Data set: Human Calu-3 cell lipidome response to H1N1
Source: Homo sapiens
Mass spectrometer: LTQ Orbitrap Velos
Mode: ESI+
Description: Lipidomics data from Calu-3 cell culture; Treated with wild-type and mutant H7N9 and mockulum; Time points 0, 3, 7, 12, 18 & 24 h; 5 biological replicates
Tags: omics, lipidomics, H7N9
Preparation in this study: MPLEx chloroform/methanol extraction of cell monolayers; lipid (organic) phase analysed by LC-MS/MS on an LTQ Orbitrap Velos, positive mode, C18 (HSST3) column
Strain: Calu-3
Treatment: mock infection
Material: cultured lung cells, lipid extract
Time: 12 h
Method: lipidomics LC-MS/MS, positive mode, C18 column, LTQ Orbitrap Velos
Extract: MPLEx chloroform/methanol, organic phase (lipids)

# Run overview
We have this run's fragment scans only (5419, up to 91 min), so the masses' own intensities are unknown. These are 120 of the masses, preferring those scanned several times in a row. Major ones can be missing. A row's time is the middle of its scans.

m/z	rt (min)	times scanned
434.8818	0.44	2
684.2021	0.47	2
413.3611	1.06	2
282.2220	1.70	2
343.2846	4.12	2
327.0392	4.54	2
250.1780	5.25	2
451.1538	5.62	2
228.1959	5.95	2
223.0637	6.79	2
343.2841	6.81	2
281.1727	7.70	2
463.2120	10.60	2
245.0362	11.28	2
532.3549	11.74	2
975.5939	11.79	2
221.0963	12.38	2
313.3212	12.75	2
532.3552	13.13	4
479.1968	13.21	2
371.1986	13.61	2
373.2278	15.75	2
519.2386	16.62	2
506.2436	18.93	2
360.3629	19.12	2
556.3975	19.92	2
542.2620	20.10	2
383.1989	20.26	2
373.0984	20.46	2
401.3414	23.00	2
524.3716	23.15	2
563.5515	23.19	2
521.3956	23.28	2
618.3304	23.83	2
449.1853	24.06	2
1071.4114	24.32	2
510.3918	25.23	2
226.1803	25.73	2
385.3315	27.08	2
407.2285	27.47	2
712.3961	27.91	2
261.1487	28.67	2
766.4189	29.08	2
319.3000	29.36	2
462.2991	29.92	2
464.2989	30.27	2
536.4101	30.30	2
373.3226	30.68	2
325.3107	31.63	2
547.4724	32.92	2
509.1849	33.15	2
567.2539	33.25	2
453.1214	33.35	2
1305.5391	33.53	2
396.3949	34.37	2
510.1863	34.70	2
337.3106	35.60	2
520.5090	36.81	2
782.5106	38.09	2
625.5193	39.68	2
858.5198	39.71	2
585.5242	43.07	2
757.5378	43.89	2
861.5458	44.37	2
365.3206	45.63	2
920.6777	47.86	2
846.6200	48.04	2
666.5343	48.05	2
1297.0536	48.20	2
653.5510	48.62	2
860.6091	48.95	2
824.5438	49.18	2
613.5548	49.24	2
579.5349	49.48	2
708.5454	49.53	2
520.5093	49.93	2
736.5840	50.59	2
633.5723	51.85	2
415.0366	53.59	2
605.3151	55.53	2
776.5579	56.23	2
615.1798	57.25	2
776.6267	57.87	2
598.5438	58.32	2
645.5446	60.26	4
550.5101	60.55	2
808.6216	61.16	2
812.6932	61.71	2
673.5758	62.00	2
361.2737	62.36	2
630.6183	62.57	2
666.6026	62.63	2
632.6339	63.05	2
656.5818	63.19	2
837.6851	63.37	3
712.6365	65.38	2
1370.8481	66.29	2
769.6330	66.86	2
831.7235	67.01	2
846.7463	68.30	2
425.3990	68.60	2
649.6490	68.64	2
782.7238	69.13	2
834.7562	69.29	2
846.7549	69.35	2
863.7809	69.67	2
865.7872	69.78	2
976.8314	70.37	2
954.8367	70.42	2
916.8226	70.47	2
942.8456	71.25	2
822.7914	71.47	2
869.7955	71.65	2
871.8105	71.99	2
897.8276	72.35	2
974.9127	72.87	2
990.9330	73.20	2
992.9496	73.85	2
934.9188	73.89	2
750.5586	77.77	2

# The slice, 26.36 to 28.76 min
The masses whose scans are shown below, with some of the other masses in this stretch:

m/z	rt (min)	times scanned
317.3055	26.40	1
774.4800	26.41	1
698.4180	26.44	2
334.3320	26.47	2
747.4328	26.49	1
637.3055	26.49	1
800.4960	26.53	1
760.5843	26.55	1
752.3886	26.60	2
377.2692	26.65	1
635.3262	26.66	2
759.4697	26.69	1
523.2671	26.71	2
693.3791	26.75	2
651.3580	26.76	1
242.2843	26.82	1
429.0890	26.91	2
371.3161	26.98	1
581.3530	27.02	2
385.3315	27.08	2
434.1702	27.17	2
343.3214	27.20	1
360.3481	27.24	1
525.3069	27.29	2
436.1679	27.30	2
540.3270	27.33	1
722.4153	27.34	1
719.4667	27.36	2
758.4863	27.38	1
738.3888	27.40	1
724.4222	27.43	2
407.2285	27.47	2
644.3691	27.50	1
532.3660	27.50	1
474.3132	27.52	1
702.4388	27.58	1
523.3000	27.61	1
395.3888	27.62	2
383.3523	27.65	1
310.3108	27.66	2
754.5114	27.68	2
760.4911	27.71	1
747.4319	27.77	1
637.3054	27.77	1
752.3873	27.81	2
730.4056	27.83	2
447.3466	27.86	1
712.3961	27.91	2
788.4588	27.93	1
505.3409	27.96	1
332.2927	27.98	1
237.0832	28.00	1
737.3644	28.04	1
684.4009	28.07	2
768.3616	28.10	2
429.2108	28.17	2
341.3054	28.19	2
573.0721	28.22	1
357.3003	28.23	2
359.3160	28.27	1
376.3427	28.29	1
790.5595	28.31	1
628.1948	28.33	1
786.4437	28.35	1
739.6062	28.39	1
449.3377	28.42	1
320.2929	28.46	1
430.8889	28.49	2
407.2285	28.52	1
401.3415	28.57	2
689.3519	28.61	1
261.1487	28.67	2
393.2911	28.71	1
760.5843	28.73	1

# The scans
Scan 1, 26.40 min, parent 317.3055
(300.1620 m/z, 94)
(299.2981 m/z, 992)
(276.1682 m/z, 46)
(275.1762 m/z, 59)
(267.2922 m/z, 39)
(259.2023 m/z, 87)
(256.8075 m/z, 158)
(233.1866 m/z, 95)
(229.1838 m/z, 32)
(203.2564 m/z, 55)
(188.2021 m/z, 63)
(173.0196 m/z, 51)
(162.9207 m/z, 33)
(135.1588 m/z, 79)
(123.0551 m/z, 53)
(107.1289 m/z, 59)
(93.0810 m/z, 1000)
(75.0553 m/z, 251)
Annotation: Ion formula probably C19H41O3+. Much of the strong signal is not assigned to this ion.

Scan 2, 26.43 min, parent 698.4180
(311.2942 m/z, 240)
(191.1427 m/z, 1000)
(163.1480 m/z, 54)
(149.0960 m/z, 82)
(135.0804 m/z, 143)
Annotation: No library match. Formula: undetermined. By mass alone: 163.1480 C12H19+, 135.0804 C9H11O+.

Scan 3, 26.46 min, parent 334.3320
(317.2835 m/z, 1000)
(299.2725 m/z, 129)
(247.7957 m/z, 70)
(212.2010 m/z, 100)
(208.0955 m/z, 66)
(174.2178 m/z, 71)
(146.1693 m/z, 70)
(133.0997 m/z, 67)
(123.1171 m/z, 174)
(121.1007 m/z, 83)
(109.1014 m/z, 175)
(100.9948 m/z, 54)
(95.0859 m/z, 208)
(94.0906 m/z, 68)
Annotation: Ion formula probably C19H44NO3+. This ion alone may not settle the call.

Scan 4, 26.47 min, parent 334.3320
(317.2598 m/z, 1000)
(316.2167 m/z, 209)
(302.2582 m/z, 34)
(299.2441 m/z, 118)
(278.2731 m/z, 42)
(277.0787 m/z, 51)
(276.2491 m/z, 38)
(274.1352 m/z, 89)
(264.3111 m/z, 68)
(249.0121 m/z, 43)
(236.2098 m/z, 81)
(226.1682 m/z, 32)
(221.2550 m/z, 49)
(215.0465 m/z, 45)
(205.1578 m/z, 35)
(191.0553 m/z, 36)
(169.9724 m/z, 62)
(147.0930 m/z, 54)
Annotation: Ion formula probably C19H44NO3+. A better scan would help confirm this. Much of the strong signal is not assigned to this ion.

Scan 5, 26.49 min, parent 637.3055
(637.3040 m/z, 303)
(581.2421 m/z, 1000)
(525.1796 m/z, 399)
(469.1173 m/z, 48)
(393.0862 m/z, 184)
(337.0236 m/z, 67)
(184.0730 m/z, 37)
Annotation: Tentatively CC(C)(C)c1ccc(OP2(=O)OCC3(CO2)COP(=O)(Oc2ccc(C(C)(C)C)cc2C(C)(C)C)OC3)c(C(C)(C)C)c1 (C33H50O8P2, [M+H]+). A better scan would help confirm this. Confidence 0.60.
Chance of each structure for C33H50O8P2 [M+H]+: 60% CC(C)(C)c1ccc(OP2(=O)OCC3(CO2)COP(=O)(Oc2ccc(C(C)(C)C)cc2C(C)(C)C)OC3)c(C(C)(C)C)c1; 40% other
Assigned peaks: 637.3040: precursor; 581.2421: C29H43O8P2+ (loss of C4H8); 525.1796: C25H35O8P2+; 469.1173: C21H27O8P2+; 393.0862: C15H23O8P2+; 337.0236: C11H15O8P2+

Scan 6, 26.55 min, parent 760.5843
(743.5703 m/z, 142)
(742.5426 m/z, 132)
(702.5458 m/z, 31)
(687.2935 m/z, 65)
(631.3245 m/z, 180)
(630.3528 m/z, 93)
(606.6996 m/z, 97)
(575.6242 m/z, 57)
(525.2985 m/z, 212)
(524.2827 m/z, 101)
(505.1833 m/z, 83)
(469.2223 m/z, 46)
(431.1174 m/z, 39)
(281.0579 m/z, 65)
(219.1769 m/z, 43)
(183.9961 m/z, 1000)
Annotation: Ion formula C42H83NO8P+; adduct and structure open. A better scan would help confirm this.

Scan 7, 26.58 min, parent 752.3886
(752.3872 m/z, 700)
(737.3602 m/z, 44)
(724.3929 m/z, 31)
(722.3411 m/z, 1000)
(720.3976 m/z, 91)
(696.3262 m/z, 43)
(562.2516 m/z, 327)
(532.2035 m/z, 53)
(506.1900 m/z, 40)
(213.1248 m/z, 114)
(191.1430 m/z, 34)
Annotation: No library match. Tentative formulas, best first: C42H55N3NaO8+, score 0.08.

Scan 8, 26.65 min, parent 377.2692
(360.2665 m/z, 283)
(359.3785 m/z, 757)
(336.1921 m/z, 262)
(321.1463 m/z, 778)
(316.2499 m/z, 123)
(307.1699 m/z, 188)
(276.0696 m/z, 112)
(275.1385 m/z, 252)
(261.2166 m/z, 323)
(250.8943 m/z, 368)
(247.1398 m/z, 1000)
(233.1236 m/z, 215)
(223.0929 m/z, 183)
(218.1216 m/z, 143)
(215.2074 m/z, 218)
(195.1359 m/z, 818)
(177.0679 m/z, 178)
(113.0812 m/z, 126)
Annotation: Ion formula probably C23H37O4+. A better scan would help confirm this.

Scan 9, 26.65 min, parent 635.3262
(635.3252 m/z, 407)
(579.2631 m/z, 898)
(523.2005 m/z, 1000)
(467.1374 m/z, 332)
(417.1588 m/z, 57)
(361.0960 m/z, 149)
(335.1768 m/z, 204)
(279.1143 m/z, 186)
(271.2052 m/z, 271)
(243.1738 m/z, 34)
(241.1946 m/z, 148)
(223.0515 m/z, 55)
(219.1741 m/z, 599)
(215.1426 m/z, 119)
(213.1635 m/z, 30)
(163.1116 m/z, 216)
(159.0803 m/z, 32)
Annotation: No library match. Tentative formulas, best first: C34H53O7P2+, score 0.23. Precursor loses C4H8 to 579.2631.

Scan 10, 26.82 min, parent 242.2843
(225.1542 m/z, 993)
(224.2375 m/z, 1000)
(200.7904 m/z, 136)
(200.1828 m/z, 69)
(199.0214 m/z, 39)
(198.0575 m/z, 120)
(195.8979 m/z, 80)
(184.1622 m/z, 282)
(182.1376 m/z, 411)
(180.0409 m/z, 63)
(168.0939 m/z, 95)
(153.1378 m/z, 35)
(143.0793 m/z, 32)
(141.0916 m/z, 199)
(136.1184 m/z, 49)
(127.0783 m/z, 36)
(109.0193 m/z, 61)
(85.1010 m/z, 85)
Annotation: Ion formula C16H36N+; adduct and structure open. Much of the strong signal is not assigned to this ion.

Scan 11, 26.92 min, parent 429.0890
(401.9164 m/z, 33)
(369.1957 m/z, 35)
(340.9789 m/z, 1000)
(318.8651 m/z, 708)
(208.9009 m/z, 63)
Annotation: Likely siloxane background ion. A better scan would help confirm this. Confidence 0.93.

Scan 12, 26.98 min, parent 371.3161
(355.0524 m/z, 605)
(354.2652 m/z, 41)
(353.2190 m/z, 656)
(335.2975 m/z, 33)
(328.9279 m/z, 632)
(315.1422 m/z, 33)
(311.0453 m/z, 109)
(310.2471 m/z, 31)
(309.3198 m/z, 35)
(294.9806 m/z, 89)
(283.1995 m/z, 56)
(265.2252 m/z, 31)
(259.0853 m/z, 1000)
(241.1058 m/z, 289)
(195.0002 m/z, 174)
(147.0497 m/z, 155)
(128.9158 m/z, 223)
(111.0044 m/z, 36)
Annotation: Ion formula C22H43O4+; adduct and structure open. A better scan would help confirm this. Much of the strong signal is not assigned to this ion.

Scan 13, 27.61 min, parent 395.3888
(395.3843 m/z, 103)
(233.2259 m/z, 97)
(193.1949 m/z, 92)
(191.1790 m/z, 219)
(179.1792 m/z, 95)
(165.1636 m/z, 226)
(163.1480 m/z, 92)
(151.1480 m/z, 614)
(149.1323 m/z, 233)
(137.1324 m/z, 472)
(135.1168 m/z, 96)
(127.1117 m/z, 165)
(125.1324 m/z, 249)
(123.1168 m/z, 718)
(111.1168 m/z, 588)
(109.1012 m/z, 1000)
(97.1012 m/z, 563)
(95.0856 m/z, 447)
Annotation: C26H51O2+; most likely C26H50O2 as [M+H]+. No structure assigned. Confidence 0.81.
Assigned peaks: 395.3843: precursor; 193.1949: C14H25+; 191.1790: C14H23+; 179.1792: C13H23+; 165.1636: C12H21+; 163.1480: C12H19+; 151.1480: C11H19+; 149.1323: C11H17+; 137.1324: C10H17+; 135.1168: C10H15+; 127.1117: C8H15O+; 125.1324: C9H17+; 123.1168: C9H15+; 111.1168: C8H15+; 109.1012: C8H13+; 97.1012: C7H13+; 95.0856: C7H11+

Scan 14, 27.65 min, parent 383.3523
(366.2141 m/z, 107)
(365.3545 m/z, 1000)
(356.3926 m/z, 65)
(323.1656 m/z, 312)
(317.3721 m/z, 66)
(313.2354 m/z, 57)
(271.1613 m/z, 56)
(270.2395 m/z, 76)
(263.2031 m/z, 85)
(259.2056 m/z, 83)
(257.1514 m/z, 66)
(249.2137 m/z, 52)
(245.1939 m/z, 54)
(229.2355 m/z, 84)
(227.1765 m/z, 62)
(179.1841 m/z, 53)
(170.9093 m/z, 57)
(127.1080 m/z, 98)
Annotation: Ion formula C24H47O3+; adduct and structure open. A better scan would help confirm this.

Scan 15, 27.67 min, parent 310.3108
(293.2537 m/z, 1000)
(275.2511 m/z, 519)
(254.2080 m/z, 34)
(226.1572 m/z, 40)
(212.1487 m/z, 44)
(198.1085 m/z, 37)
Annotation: Ion formula probably C20H40NO+. Much of the strong signal is not assigned to this ion.

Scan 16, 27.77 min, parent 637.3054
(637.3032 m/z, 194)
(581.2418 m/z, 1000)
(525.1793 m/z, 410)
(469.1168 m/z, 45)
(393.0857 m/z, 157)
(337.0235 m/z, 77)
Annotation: Ion formula probably C33H51O8P2+. This ion alone may not settle the call. Confidence 0.66.
Assigned peaks: 637.3032: precursor; 581.2418: C29H43O8P2+ (loss of C4H8); 525.1793: C25H35O8P2+; 469.1168: C21H27O8P2+; 393.0857: C15H23O8P2+; 337.0235: C11H15O8P2+

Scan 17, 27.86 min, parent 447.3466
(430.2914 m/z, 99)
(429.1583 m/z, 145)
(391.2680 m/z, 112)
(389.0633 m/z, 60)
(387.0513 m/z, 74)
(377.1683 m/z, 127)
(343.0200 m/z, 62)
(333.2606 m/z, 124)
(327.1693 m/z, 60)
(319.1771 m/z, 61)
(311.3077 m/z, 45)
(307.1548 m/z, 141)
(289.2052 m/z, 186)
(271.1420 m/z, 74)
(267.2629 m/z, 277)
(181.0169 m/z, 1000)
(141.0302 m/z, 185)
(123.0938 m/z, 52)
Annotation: Ion formula probably C28H47O4+. A better scan would help confirm this.

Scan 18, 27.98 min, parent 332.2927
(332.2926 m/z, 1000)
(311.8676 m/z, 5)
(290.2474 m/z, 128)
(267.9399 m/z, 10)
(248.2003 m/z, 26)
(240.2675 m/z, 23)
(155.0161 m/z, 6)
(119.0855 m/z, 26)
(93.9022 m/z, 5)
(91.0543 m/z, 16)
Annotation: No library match. Formula: undetermined. By mass alone: 119.0855 C9H11+, 91.0543 C7H7+.

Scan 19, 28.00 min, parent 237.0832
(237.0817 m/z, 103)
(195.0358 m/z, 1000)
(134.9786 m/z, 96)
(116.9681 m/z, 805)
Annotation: Likely inorganic or metal-containing ion. Confidence 0.93.

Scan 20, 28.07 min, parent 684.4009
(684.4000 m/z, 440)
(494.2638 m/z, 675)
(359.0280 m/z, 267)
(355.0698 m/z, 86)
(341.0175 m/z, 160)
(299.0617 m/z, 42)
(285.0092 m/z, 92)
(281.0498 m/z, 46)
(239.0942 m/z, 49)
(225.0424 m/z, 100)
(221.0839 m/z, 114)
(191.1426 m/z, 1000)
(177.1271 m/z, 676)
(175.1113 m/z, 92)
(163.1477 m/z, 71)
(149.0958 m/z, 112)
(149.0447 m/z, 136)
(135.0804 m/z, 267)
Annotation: Likely siloxane background ion. Confidence 0.95.

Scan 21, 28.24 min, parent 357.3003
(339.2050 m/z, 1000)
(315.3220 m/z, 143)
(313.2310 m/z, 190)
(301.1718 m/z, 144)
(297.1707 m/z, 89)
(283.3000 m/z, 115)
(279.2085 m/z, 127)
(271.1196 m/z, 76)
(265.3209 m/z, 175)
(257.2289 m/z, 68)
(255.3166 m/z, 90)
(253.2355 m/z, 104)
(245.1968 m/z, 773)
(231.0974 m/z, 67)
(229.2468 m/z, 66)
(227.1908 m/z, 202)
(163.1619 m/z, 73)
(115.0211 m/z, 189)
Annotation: Ion formula C21H41O4+; adduct and structure open. A better scan would help confirm this.

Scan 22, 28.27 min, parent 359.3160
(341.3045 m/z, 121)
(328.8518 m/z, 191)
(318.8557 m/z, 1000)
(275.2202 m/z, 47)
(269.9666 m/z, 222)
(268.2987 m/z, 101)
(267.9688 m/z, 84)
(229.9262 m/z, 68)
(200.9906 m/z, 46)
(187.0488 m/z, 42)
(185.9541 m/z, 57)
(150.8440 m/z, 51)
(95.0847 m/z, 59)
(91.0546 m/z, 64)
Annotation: Ion formula probably C21H43O4+. A better scan would help confirm this.

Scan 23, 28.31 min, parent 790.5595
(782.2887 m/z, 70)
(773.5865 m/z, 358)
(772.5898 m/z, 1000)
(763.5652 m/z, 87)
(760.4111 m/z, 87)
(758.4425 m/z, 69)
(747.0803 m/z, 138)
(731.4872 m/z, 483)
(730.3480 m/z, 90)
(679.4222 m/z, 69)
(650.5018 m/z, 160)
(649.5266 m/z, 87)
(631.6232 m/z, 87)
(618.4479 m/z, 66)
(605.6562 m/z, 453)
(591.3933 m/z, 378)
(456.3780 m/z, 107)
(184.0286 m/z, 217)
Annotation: Ion formula probably C42H81NO10P+. A better scan would help confirm this.

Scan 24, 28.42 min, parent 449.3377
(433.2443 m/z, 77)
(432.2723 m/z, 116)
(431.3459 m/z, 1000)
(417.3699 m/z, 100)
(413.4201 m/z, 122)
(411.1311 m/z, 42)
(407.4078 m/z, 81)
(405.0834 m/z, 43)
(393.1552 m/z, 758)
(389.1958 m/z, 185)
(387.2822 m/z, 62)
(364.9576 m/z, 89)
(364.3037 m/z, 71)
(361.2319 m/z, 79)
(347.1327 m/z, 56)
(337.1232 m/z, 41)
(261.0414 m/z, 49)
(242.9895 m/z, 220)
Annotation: Ion formula probably C26H45N2O4+. A better scan would help confirm this. Much of the strong signal is not assigned to this ion.

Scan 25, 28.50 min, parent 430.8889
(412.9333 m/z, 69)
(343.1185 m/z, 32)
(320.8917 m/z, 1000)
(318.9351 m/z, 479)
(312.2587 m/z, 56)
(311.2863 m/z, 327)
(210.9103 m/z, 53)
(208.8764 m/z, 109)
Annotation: Likely inorganic or metal-containing ion. A better scan would help confirm this. Confidence 0.78.

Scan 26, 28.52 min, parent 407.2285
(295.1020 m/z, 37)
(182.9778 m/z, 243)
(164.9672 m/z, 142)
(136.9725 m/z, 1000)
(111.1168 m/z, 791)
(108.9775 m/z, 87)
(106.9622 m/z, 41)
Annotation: C20H39O4S2+; most likely C20H38O4S2 as [M+H]+. No structure assigned. Confidence 0.97.
Chance of each structure for C20H38O4S2 [M+H]+: 14% CCCCC(CC)COC(=O)CSSCC(=O)OCC(CC)CCCC; 12% CC(C)CCCCCOC(=O)CSSCC(=O)OCCCCCC(C)C; 6% octyl 2-[(2-octoxy-2-oxoethyl)disulfanyl]acetate, CCCCCCCCOC(=O)CSSCC(=O)OCCCCCCCC; 68% other
Assigned peaks: 182.9778: C4H7O4S2+; 164.9672: C4H5O3S2+; 136.9725: C3H5O2S2+; 111.1168: C8H15+; 108.9775: C2H5OS2+; 106.9622: C2H3OS2+

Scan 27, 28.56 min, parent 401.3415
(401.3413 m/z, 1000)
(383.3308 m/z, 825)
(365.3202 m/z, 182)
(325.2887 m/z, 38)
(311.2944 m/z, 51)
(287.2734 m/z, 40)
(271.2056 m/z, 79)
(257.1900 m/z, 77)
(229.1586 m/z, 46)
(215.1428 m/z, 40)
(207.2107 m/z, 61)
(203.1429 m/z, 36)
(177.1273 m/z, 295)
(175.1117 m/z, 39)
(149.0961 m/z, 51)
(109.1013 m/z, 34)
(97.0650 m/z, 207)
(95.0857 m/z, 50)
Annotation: [M+H]+ of C27H44O2. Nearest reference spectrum 7-alpha-hydroxy-4-cholesten-3-one, CC(C)CCCC(C)C1CCC2C3C(O)CC4=CC(=O)CCC4(C)C3CCC12C; the fit is partial, so an isomer is as likely. The spectrum does not separate it from 7alpha-Hydroxy-4-cholesten-3-one (CC(C)CCCC(C)C1CCC2C3C(O)C=C4CC(=O)CCC4(C)C3CCC12C).
Assigned peaks: 401.3413: precursor; 383.3308: C27H43O+ (loss of H2O); 365.3202: C27H41+ (loss of 2 H2O); 325.2887: C24H37+ (loss of C3H8O2); 287.2734: C21H35+; 271.2056: C19H27O+; 257.1900: C18H25O+; 229.1586: C16H21O+; 207.2107: C15H27+; 203.1429: C14H19O+; 177.1273: C12H17O+; 175.1117: C12H15O+; 149.0961: C10H13O+; 109.1013: C8H13+; 97.0650: C6H9O+; 95.0857: C7H11+

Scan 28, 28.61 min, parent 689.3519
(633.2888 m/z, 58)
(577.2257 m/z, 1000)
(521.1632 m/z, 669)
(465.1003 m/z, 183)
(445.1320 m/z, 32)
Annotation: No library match. Tentative formulas, best first: C30H58O15P+, score 0.30; C35H54NaO12+, score 0.11.

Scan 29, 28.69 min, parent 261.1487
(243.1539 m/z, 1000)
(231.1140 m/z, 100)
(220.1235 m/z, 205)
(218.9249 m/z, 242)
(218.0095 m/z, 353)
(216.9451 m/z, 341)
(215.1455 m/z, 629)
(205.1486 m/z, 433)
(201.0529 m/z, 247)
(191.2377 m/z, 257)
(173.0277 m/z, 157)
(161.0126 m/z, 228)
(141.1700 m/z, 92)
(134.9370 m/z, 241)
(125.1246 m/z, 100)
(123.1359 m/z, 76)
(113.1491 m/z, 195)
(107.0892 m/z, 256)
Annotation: Ion formula probably C16H21O3+. This ion alone may not settle the call. Much of the strong signal is not assigned to this ion.

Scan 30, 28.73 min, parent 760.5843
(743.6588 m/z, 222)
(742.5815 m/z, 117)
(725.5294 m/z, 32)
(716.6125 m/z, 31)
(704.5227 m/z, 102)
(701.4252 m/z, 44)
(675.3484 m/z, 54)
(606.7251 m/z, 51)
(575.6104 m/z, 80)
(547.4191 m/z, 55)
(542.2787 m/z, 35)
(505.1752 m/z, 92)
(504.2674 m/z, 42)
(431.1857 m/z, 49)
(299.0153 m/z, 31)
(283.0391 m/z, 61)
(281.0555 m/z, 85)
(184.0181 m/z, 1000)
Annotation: Ion formula probably C42H83NO8P+. A better scan would help confirm this. Much of the strong signal is not assigned to this ion.

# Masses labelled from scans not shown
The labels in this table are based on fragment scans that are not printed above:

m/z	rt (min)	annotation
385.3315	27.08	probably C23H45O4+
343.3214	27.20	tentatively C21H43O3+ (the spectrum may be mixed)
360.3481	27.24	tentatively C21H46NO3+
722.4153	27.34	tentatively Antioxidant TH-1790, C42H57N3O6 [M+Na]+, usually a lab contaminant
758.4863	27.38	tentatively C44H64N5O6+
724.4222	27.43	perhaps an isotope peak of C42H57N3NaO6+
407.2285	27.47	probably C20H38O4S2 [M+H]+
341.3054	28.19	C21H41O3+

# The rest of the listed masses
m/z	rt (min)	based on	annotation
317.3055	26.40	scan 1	tentatively C19H41O3+ (the spectrum may be mixed)
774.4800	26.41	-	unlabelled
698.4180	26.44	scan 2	unlabelled
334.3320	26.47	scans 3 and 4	tentatively C19H44NO3+
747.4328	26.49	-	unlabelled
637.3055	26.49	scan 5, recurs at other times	tentatively CC(C)(C)c1ccc(OP2(=O)OCC3(CO2)COP(=O)(Oc2ccc(C(C)(C)C)cc2C(C)(C)C)OC3)c(C(C)(C)C)c1, C33H50O8P2 [M+H]+, usually a lab contaminant (perhaps background, or a peak's tail)
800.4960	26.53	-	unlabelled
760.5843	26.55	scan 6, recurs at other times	probably C42H83NO8P+ (perhaps background, or a peak's tail)
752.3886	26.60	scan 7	unlabelled
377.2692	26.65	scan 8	tentatively C23H37O4+
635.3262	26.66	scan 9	unlabelled
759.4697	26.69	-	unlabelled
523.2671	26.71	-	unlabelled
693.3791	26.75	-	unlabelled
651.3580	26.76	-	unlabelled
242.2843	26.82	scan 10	probably C16H36N+ (the spectrum may be mixed)
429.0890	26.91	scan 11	probably a siloxane background ion
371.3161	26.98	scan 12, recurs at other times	probably C22H43O4+ (the spectrum may be mixed) (perhaps background, or a peak's tail)
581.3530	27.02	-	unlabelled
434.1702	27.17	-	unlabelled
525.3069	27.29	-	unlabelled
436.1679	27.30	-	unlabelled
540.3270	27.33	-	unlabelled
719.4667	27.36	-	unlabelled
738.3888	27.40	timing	probably [M+K]+ of the molecule that gives 722.4153 (tentatively Antioxidant TH-1790), usually a lab contaminant
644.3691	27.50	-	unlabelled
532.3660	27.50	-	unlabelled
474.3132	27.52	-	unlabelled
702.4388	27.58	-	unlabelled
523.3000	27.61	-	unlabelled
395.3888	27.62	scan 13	probably C26H50O2 [M+H]+
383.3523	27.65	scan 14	probably C24H47O3+
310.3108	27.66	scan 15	tentatively C20H40NO+ (the spectrum may be mixed)
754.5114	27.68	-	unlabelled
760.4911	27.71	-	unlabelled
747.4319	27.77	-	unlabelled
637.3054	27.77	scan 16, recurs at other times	tentatively C33H51O8P2+ (perhaps background, or a peak's tail)
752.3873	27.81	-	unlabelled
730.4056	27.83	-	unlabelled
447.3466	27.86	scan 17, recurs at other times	tentatively C28H47O4+ (perhaps background, or a peak's tail)
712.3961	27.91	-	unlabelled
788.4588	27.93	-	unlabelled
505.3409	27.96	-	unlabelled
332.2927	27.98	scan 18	unlabelled
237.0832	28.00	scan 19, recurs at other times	probably an inorganic or metal-containing ion (perhaps background, or a peak's tail)
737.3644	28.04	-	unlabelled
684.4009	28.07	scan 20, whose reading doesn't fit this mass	unlabelled
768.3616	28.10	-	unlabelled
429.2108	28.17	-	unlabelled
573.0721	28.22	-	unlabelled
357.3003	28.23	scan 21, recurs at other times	probably C21H41O4+ (perhaps background, or a peak's tail)
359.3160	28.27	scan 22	tentatively C21H43O4+
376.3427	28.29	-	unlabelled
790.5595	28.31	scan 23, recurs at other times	tentatively C42H81NO10P+ (perhaps background, or a peak's tail)
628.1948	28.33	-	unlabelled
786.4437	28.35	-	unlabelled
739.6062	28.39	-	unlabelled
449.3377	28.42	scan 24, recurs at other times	tentatively C26H45N2O4+ (the spectrum may be mixed) (perhaps background, or a peak's tail)
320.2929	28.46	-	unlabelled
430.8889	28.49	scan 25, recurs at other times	probably an inorganic or metal-containing ion (perhaps background, or a peak's tail)
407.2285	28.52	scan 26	probably C20H38O4S2 [M+H]+
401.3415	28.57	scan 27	tentatively 7-alpha-hydroxy-4-cholesten-3-one or an isomer, C27H44O2 [M+H]+
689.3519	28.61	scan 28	unlabelled
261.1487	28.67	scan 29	tentatively C16H21O3+ (the spectrum may be mixed)
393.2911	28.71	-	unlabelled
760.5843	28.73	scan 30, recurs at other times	tentatively C42H83NO8P+ (the spectrum may be mixed) (perhaps background, or a peak's tail)

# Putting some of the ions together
- At 27.34 min, 2 masses probably come from one molecule, tentatively Antioxidant TH-1790 (C42H57N3O6), usually a lab contaminant: 722.4153 [M+Na]+ and 738.3888 [M+K]+.